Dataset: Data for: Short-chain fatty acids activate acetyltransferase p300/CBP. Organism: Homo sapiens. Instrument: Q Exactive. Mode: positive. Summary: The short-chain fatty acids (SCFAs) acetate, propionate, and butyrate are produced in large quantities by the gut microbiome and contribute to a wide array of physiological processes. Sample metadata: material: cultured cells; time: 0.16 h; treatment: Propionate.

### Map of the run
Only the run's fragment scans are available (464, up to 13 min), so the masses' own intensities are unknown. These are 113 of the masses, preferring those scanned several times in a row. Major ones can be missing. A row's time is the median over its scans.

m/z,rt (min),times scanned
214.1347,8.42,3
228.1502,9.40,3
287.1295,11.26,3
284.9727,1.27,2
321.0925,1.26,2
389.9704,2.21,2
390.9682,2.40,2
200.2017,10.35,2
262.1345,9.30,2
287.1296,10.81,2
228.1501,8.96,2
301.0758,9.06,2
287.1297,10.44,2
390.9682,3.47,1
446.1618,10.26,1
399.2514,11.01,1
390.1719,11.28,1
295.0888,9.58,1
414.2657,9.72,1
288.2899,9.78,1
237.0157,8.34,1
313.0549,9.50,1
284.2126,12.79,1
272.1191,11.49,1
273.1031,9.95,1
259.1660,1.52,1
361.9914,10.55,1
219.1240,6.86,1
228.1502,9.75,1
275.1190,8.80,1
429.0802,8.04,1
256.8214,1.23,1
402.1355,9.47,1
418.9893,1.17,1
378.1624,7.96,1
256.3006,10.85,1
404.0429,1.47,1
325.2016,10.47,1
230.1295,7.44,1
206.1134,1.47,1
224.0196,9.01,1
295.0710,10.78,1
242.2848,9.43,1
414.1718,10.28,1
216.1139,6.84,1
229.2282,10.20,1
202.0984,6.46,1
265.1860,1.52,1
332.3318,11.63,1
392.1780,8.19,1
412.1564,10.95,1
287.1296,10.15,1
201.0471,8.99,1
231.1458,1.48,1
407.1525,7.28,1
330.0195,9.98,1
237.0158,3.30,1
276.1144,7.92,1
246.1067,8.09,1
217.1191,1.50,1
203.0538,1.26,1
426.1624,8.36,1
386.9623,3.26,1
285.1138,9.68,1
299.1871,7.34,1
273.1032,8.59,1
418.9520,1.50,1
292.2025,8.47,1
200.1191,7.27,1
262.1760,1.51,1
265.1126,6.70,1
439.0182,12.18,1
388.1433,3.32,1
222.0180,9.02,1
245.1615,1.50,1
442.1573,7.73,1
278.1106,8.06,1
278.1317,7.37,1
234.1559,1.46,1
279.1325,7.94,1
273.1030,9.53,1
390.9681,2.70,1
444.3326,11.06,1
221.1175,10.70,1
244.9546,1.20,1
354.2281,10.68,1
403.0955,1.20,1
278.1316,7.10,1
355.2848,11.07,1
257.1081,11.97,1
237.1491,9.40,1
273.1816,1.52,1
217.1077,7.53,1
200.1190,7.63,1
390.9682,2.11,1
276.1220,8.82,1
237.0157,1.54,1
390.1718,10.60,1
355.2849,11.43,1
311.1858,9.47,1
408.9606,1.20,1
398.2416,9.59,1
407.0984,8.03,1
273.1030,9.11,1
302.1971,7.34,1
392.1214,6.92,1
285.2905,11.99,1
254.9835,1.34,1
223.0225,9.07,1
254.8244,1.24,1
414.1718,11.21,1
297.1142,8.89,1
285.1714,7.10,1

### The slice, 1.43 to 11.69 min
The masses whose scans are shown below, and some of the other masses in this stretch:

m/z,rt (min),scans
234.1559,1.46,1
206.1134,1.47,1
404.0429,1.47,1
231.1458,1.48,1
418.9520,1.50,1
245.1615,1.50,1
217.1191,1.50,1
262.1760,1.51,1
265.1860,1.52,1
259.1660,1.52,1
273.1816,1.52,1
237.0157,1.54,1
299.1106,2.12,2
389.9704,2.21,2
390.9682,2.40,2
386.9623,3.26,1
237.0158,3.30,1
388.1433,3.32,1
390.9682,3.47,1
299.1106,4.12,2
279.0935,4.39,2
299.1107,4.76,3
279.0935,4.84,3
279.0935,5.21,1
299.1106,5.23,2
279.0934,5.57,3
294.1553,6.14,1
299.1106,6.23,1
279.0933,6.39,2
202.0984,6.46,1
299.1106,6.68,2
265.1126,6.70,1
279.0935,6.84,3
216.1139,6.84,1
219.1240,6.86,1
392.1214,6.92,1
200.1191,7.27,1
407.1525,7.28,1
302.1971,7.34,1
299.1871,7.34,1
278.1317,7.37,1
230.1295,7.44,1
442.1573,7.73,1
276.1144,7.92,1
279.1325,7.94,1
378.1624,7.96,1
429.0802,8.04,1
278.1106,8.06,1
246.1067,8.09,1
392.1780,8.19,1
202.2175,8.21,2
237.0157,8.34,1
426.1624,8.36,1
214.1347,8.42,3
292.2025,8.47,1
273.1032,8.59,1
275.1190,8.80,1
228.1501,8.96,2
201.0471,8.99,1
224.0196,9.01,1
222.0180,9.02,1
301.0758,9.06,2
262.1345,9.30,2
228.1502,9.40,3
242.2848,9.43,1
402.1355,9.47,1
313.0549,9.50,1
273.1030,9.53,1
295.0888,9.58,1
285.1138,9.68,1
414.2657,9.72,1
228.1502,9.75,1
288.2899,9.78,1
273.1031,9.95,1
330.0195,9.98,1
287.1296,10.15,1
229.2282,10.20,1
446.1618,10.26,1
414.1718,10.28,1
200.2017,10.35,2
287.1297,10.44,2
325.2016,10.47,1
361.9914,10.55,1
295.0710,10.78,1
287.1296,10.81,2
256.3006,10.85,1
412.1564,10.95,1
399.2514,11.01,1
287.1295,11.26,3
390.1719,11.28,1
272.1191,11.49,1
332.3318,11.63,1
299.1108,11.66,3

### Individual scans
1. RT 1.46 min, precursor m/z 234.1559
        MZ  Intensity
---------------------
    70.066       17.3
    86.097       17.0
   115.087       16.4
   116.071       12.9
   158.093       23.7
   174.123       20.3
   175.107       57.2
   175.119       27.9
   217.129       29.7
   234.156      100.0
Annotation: C8H20N5O3+ fits the precursor's mass; [M+H]+ of C8H19N5O3. Structure not assigned.
Annotated peaks:
70.066 C4H8N+
86.097 C5H12N+
115.087 C5H11N2O+
116.071 C5H10NO2+
158.093 C6H12N3O2+
174.123 C7H16N3O2+
175.119 C6H15N4O2+
217.129 C8H17N4O3+

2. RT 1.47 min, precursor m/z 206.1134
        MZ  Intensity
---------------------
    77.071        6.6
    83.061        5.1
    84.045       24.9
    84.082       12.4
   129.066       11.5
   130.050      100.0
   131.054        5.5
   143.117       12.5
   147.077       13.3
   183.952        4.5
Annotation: By mass alone: 147.077 C5H11N2O3+, 130.050 C5H8NO3+, 129.066 C5H9N2O2+, 77.071 C2H9N2O+.

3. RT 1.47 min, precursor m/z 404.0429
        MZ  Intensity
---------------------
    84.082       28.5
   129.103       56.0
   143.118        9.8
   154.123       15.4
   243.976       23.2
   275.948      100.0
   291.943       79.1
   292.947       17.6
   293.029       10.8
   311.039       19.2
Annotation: By mass alone: 154.123 C9H16NO+, 129.103 C6H13N2O+.

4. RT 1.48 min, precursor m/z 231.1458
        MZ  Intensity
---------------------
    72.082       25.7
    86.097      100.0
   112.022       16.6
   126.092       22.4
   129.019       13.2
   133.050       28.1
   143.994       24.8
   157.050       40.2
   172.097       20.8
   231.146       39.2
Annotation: Ion C9H19N4O3+, likely [M+H]+ of C9H18N4O3; structure open. Likely class: Carboxylic acids and derivatives.
Annotated peaks:
72.082 C4H10N+
86.097 C5H12N+
126.092 C7H12NO+
172.097 C8H14NO3+
231.146 precursor

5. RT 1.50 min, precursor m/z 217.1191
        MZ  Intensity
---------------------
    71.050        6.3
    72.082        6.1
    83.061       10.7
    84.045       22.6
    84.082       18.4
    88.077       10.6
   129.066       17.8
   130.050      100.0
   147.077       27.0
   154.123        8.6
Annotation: [M+H]+ of C9H16N2O4; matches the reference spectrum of CCCC(=O)NC(CCC(N)=O)C(=O)O.
Annotated peaks:
71.050 C4H7O+
83.061 C4H7N2+
84.045 C4H6NO+
84.082 C5H10N+
88.077 C4H10NO+
129.066 C5H9N2O2+
130.050 C5H8NO3+
147.077 C5H11N2O3+

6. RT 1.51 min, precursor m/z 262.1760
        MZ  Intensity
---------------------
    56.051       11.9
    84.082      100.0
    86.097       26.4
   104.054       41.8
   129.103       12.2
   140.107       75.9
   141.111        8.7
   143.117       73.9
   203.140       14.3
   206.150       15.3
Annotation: By mass alone: 140.107 C8H14NO+, 129.103 C6H13N2O+.

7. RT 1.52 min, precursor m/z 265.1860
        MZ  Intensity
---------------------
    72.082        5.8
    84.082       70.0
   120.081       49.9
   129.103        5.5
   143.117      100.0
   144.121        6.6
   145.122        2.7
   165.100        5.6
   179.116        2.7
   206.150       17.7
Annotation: By mass alone: 129.103 C6H13N2O+.

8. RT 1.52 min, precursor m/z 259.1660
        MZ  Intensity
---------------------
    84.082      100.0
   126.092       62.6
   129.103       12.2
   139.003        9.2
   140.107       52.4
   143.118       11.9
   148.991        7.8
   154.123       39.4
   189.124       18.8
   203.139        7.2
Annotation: Ion C12H23N2O4+, likely [M+H]+ of C12H22N2O4; structure open. Likely class: Carboxylic acids and derivatives.
Annotated peaks:
84.082 C5H10N+
126.092 C7H12NO+
129.103 C6H13N2O+
140.107 C8H14NO+
143.118 C7H15N2O+
154.123 C9H16NO+
189.124 C8H17N2O3+
203.139 C9H19N2O3+
Possible structures for C12H22N2O4 [M+H]+ (probability):
12% CCCC(=O)NCCCCC(NC(C)=O)C(=O)O (in silico)
7% CCCC(=O)NC(CCCCNC(C)=O)C(=O)O (in silico)
81% not listed

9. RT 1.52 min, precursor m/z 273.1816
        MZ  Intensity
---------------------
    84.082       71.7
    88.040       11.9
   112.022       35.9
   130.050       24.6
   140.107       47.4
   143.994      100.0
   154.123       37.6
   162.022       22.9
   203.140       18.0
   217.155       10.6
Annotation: Ion C13H25N2O4+, likely [M+H]+ of C13H24N2O4; structure open.
Annotated peaks:
84.082 C5H10N+
88.040 C3H6NO2+
130.050 C5H8NO3+
140.107 C8H14NO+
154.123 C9H16NO+
203.140 C9H19N2O3+
217.155 C10H21N2O3+
Possible structures for C13H24N2O4 [M+H]+ (probability):
11% CCCC(=O)NCCCCC(NC(=O)CC)C(=O)O (in silico)
7% CCCC(=O)NC(CCCCNC(=O)CC)C(=O)O (in silico)
82% not listed

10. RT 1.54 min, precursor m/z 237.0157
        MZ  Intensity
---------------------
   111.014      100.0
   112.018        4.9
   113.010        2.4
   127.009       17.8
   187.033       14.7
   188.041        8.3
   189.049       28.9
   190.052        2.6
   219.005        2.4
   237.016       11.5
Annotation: Ion C10H9N2OS2+, likely [M+H]+ of C10H8N2OS2; structure open. Likely class: Pyridines and derivatives.
Annotated peaks:
111.014 C5H5NS+•
127.009 C5H5NOS+•
187.033 C10H7N2S+
189.049 C10H9N2S+
237.016 precursor
Possible structures for C10H8N2OS2 [M+H]+ (probability):
43% 2-pyridin-2-ylsulfinylsulfanylpyridine, [O-][S+](Sc1ccccn1)c1ccccn1
7% 1-oxido-2-(pyridin-2-yldisulfanyl)pyridin-1-ium, [O-][n+]1ccccc1SSc1ccccn1
4% 4-pyridin-4-ylsulfinylsulfanylpyridine, O=S(Sc1ccncc1)c1ccncc1
46% not listed

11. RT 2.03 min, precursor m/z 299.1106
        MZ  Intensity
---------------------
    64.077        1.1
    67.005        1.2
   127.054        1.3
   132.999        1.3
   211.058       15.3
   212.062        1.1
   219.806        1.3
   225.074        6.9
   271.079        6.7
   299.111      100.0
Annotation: Best structure, with high confidence: Triethyl citrate, CCOC(=O)CC(O)(CC(=O)OCC)C(=O)OCC (C12H20O7, [M+Na]+). Likely class: Carboxylic acids and derivatives.
Annotated peaks:
127.054 C10H7+
211.058 C8H12NaO5+
225.074 C9H14NaO5+
271.079 C10H16NaO7+
299.111 precursor
Possible structures for C12H20O7 [M+Na]+ (probability):
91% Triethyl citrate, CCOC(=O)CC(O)(CC(=O)OCC)C(=O)OCC
9% not listed

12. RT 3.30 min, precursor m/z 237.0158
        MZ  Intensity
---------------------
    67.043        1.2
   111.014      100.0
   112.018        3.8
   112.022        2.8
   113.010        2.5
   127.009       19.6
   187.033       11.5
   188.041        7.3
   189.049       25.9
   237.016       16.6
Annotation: Ion C10H9N2OS2+, likely [M+H]+ of C10H8N2OS2; structure open.
Annotated peaks:
111.014 C5H5NS+•
127.009 C5H5NOS+•
187.033 C10H7N2S+
189.049 C10H9N2S+
237.016 precursor
Possible structures for C10H8N2OS2 [M+H]+ (probability):
43% 2-pyridin-2-ylsulfinylsulfanylpyridine, [O-][S+](Sc1ccccn1)c1ccccn1
7% 1-oxido-2-(pyridin-2-yldisulfanyl)pyridin-1-ium, [O-][n+]1ccccc1SSc1ccccn1
4% 4-pyridin-4-ylsulfinylsulfanylpyridine, O=S(Sc1ccncc1)c1ccncc1
46% not listed

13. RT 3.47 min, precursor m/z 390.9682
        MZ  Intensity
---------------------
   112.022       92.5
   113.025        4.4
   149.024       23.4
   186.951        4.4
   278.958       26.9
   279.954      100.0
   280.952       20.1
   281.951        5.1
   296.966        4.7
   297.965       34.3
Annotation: Reads as inorganic or metal-containing ion.

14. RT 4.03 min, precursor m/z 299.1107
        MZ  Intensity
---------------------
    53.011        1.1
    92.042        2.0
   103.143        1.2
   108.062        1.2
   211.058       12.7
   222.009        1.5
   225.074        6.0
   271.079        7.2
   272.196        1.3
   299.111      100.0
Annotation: [M+Na]+ of C12H20O7; best candidate, uncertain: Triethyl citrate, CCOC(=O)CC(O)(CC(=O)OCC)C(=O)OCC. Likely class: Carboxylic acids and derivatives. This scan alone may not settle the call.
Annotated peaks:
211.058 C8H12NaO5+
225.074 C9H14NaO5+
271.079 C10H16NaO7+
299.111 precursor
Possible structures for C12H20O7 [M+Na]+ (probability):
52% Triethyl citrate, CCOC(=O)CC(O)(CC(=O)OCC)C(=O)OCC
48% not listed

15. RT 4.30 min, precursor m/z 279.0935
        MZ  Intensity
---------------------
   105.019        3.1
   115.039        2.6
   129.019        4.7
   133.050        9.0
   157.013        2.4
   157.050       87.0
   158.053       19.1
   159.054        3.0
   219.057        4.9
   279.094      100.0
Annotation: Best ion formula, uncertain: C18H16OP+. Some main peaks are unassigned, so the spectrum may be mixed.

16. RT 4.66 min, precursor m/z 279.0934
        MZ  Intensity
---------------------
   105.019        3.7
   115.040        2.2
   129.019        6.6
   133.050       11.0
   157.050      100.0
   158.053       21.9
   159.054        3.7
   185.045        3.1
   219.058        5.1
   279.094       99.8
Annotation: Best ion formula, uncertain: C18H16OP+. Some main peaks are unassigned, so the spectrum may be mixed.

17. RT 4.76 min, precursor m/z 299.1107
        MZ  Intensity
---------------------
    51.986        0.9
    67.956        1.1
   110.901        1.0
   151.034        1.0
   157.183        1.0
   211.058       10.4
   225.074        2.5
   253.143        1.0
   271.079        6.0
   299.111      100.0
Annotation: [M+Na]+ of C12H20O7; probably Triethyl citrate, CCOC(=O)CC(O)(CC(=O)OCC)C(=O)OCC or a near isomer. Likely class: Carboxylic acids and derivatives. This scan alone may not settle the call.
Annotated peaks:
211.058 C8H12NaO5+
225.074 C9H14NaO5+
271.079 C10H16NaO7+
299.111 precursor
Possible structures for C12H20O7 [M+Na]+ (probability):
31% Triethyl citrate, CCOC(=O)CC(O)(CC(=O)OCC)C(=O)OCC
69% not listed

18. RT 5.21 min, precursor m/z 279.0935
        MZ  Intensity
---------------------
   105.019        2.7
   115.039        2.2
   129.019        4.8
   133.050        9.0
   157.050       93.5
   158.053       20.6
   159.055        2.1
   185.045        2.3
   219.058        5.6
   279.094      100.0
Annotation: Best ion formula, uncertain: C18H16OP+. Some main peaks are unassigned, so the spectrum may be mixed.

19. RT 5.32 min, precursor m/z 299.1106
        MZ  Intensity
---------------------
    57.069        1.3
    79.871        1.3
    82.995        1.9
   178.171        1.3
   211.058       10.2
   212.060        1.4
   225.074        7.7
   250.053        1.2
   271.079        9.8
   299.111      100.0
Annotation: [M+Na]+ of C12H20O7; best candidate, uncertain: Triethyl citrate, CCOC(=O)CC(O)(CC(=O)OCC)C(=O)OCC. Likely class: Carboxylic acids and derivatives. This scan alone may not settle the call.
Annotated peaks:
211.058 C8H12NaO5+
225.074 C9H14NaO5+
271.079 C10H16NaO7+
299.111 precursor
Possible structures for C12H20O7 [M+Na]+ (probability):
64% Triethyl citrate, CCOC(=O)CC(O)(CC(=O)OCC)C(=O)OCC
36% not listed

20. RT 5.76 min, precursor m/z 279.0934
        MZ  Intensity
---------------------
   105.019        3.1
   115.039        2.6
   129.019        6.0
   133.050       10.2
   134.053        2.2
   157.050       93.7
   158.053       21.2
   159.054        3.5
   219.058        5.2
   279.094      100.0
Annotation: Best ion formula, uncertain: C18H16OP+. Some main peaks are unassigned, so the spectrum may be mixed.

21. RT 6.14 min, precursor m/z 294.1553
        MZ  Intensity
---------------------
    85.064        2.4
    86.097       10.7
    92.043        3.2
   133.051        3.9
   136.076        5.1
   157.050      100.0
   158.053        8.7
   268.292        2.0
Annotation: Triethyl citrate, CCOC(=O)CC(O)(CC(=O)OCC)C(=O)OCC or a close isomer (C12H20O7, [M+NH4]+).
Possible structures for C12H20O7 [M+NH4]+ (probability):
43% Triethyl citrate, CCOC(=O)CC(O)(CC(=O)OCC)C(=O)OCC
57% not listed

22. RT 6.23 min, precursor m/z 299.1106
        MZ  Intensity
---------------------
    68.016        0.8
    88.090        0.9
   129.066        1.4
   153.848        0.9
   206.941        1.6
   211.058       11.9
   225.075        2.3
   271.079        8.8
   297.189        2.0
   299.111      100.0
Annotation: Likely Triethyl citrate, CCOC(=O)CC(O)(CC(=O)OCC)C(=O)OCC (C12H20O7, [M+Na]+).
Annotated peaks:
211.058 C8H12NaO5+
225.075 C9H14NaO5+
271.079 C10H16NaO7+
299.111 precursor
Possible structures for C12H20O7 [M+Na]+ (probability):
90% Triethyl citrate, CCOC(=O)CC(O)(CC(=O)OCC)C(=O)OCC
10% not listed

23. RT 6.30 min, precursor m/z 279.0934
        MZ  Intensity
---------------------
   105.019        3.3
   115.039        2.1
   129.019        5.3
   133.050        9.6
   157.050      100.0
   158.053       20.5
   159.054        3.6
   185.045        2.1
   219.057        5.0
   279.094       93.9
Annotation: Best ion formula, uncertain: C18H16OP+. Some main peaks are unassigned, so the spectrum may be mixed.

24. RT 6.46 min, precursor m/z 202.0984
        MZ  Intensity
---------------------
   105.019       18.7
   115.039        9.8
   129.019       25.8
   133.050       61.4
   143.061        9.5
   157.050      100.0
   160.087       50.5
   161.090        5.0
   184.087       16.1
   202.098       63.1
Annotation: Losses from the precursor: H2O to 184.087, C2H2O to 160.087. By mass alone: 160.087 C9H10N3+, 143.061 C9H7N2+.

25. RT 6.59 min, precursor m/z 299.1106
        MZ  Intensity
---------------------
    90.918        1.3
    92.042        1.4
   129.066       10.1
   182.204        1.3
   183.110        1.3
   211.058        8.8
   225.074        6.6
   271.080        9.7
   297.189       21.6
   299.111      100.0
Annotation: Ion formula C12H20NaO7+; adduct and structure open.

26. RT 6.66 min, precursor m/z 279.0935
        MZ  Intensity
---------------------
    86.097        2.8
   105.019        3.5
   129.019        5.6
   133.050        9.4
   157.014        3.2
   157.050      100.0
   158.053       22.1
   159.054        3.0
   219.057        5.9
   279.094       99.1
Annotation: Best ion formula, uncertain: C18H16OP+. Some main peaks are unassigned, so the spectrum may be mixed.

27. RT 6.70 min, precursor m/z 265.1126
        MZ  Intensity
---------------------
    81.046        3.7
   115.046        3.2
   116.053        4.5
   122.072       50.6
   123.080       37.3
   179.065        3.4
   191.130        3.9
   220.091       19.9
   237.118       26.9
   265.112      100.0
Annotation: Ion formula C12H17N4OS+; adduct and structure open.
Annotated peaks:
81.046 C4H5N2+
116.053 C5H10NS+
122.072 C6H8N3+
123.080 C6H9N3+•
179.065 C9H11N2S+
191.130 C10H15N4+
220.091 C11H14N3S+
237.118 C11H17N4S+
265.112 precursor

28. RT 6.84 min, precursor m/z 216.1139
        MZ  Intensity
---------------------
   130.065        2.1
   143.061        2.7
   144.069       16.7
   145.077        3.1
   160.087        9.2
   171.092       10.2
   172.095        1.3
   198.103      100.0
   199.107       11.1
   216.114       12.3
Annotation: Ion C12H14N3O+, likely [M+H]+ of C12H13N3O; structure open.
Annotated peaks:
144.069 C9H8N2+•
160.087 C9H10N3+
171.092 C11H11N2+
198.103 C12H12N3+
216.114 precursor

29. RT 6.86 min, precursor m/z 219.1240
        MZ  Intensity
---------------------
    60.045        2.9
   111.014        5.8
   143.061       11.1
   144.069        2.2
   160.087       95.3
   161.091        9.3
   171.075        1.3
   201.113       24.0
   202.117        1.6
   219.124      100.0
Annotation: Losses from the precursor: H2O to 201.113. By mass alone: 160.087 C9H10N3+, 143.061 C9H7N2+.

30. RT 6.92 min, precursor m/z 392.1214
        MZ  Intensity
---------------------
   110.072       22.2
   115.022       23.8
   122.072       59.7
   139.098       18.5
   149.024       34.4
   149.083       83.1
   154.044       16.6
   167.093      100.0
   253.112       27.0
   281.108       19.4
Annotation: By mass alone: 167.093 C7H11N4O+, 149.083 C7H9N4+, 139.098 C6H11N4+, 122.072 C6H8N3+, 110.072 C5H8N3+. Formula candidates: C16H18N5O7+ 0.19.

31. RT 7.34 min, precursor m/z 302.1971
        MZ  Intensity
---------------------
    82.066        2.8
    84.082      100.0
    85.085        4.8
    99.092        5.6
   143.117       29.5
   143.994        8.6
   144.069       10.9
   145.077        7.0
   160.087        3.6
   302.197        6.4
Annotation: Best ion formula, uncertain: C15H28NO5+.
Annotated peaks:
84.082 C5H10N+
302.197 precursor

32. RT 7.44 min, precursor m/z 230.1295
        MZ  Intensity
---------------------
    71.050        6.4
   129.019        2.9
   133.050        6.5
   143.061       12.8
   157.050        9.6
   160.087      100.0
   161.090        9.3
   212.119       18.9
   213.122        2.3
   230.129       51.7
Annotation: Ion C13H16N3O+, likely [M+H]+ of C13H15N3O; structure open.
Annotated peaks:
71.050 C4H7O+
143.061 C9H7N2+
160.087 C9H10N3+
212.119 C13H14N3+
230.129 precursor
Possible structures for C13H15N3O [M+H]+ (probability):
9% CCCC(=O)NNc1ccc2ccccc2n1 (in silico)
4% CC(C)C(=O)NNc1ccc2ccccc2n1 (in silico)
87% not listed

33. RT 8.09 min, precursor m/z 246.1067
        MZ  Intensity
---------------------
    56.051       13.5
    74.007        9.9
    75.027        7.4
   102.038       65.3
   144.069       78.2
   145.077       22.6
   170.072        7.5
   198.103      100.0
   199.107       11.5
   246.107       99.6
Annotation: Ion C13H16N3S+, likely [M+H]+ of C13H15N3S; structure open.
Annotated peaks:
56.051 C3H6N+
74.007 C2H4NS+
75.027 C3H7S+
102.038 C4H8NS+
144.069 C9H8N2+•
145.077 C9H9N2+
170.072 C10H8N3+
198.103 C12H12N3+
246.107 precursor
Possible structures for C13H15N3S [M+H]+ (probability):
22% CCC(=NNc1ccc2ccccc2n1)SC (in silico)
78% not listed

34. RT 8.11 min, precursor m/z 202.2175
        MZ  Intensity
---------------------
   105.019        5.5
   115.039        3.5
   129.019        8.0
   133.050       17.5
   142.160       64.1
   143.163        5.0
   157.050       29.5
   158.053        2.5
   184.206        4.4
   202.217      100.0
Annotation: Ion C12H28NO+, likely [M+H]+ of C12H27NO; structure open.
Annotated peaks:
142.160 C9H20N+
184.206 C12H26N+
202.217 precursor
Possible structures for C12H27NO [M+H]+ (probability):
15% 4-(dibutylamino)butan-2-ol, CCCCN(CCCC)CCC(C)O (in silico)
5% 1-(dibutylamino)butan-2-ol, CCCCN(CCCC)CC(O)CC
80% not listed

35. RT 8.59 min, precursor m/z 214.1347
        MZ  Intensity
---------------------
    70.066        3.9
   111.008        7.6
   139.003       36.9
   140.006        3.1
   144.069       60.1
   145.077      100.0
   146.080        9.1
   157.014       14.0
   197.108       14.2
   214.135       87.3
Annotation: Ion C13H16N3+, likely [M+H]+ of C13H15N3; structure open.
Annotated peaks:
144.069 C9H8N2+•
145.077 C9H9N2+
197.108 C13H13N2+
214.135 precursor

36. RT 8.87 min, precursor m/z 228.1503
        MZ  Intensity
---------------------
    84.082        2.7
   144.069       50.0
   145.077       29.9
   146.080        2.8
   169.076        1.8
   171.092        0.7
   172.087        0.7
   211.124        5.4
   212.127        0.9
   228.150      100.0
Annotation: Ion C14H18N3+, likely [M+H]+ of C14H17N3; structure open. Likely class: Quinolines and derivatives.
Annotated peaks:
84.082 C5H10N+
144.069 C9H8N2+•
145.077 C9H9N2+
211.124 C14H15N2+
228.150 precursor

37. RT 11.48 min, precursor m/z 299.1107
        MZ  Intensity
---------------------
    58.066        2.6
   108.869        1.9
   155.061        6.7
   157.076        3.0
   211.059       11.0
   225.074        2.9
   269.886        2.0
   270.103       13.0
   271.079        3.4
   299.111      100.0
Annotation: Ion formula C12H20NaO7+; adduct and structure open. This scan alone may not settle the call.

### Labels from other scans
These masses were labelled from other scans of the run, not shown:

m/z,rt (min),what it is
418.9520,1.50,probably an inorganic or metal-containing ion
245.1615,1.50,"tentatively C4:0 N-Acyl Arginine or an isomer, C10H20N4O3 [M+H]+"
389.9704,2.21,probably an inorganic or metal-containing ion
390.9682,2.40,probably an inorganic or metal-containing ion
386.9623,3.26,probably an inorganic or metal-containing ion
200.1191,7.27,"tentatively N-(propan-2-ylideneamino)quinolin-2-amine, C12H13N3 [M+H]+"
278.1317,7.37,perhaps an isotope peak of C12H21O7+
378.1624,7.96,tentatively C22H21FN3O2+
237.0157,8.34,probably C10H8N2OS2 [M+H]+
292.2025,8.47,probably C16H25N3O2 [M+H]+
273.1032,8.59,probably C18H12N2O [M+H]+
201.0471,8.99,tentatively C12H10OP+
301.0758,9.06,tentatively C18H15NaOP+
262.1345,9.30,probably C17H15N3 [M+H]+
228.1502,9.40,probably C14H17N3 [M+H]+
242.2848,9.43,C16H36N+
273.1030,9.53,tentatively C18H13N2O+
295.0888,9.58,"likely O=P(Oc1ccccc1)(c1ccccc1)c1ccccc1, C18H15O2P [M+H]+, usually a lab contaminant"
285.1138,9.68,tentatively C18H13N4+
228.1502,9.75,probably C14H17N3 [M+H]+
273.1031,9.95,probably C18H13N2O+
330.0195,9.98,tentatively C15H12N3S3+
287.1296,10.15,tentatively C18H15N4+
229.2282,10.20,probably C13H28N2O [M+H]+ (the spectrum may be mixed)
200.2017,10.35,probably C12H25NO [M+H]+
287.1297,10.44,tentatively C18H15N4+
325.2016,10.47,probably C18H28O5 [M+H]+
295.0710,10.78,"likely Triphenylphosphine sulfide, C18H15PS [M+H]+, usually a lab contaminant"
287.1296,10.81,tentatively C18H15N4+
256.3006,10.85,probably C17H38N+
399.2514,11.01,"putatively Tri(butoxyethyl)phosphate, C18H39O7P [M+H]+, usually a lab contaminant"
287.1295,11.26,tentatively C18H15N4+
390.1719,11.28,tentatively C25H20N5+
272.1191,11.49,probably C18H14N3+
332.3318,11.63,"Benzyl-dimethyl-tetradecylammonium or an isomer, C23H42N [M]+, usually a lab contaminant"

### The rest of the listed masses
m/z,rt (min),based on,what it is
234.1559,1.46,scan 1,probably C8H19N5O3 [M+H]+
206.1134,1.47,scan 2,unknown
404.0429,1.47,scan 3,unknown
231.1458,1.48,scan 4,probably C9H18N4O3 [M+H]+
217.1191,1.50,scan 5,"putatively CCCC(=O)NC(CCC(N)=O)C(=O)O, C9H16N2O4 [M+H]+"
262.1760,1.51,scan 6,unknown
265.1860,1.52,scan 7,unknown
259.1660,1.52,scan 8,probably C12H22N2O4 [M+H]+
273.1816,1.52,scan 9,probably C13H24N2O4 [M+H]+
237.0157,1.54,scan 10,probably C10H8N2OS2 [M+H]+
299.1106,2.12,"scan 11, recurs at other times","Triethyl citrate, C12H20O7 [M+Na]+, usually a lab contaminant (perhaps background, or a peak's tail)"
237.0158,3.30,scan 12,probably C10H8N2OS2 [M+H]+
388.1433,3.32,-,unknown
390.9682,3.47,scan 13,probably an inorganic or metal-containing ion
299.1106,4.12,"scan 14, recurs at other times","tentatively Triethyl citrate, C12H20O7 [M+Na]+, usually a lab contaminant (perhaps background, or a peak's tail)"
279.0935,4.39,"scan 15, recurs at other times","tentatively C18H16OP+ (the spectrum may be mixed) (perhaps background, or a peak's tail)"
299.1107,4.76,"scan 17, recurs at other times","likely Triethyl citrate or an isomer, C12H20O7 [M+Na]+, usually a lab contaminant (perhaps background, or a peak's tail)"
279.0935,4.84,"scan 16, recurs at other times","tentatively C18H16OP+ (the spectrum may be mixed) (perhaps background, or a peak's tail)"
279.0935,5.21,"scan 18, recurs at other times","tentatively C18H16OP+ (the spectrum may be mixed) (perhaps background, or a peak's tail)"
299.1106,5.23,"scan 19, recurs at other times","tentatively Triethyl citrate, C12H20O7 [M+Na]+, usually a lab contaminant (perhaps background, or a peak's tail)"
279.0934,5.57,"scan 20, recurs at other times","tentatively C18H16OP+ (the spectrum may be mixed) (perhaps background, or a peak's tail)"
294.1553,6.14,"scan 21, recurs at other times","Triethyl citrate or an isomer, C12H20O7 [M+NH4]+, usually a lab contaminant (perhaps background, or a peak's tail)"
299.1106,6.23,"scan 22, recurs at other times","likely Triethyl citrate, C12H20O7 [M+Na]+, usually a lab contaminant (perhaps background, or a peak's tail)"
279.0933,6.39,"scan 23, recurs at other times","tentatively C18H16OP+ (the spectrum may be mixed) (perhaps background, or a peak's tail)"
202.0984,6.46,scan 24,unknown
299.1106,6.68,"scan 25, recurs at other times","probably C12H20NaO7+ (perhaps background, or a peak's tail)"
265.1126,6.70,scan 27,C12H17N4OS+
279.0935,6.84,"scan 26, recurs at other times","tentatively C18H16OP+ (the spectrum may be mixed) (perhaps background, or a peak's tail)"
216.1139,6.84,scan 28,probably C12H13N3O [M+H]+
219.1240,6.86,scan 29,unknown
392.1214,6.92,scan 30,unknown
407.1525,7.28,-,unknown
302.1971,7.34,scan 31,tentatively C15H28NO5+
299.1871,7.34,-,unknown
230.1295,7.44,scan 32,probably C13H15N3O [M+H]+
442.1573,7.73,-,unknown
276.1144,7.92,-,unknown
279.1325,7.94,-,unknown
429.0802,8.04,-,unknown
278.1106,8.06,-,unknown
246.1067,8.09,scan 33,probably C13H15N3S [M+H]+
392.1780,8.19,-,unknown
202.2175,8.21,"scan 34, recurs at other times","probably C12H27NO [M+H]+ (perhaps background, or a peak's tail)"
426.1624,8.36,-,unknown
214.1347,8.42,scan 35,probably C13H15N3 [M+H]+
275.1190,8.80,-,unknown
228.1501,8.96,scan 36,probably C14H17N3 [M+H]+
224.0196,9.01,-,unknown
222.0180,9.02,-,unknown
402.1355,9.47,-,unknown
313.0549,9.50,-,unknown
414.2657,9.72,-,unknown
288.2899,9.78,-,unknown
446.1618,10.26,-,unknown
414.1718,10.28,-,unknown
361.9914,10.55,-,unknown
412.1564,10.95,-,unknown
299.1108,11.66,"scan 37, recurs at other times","probably C12H20NaO7+ (perhaps background, or a peak's tail)"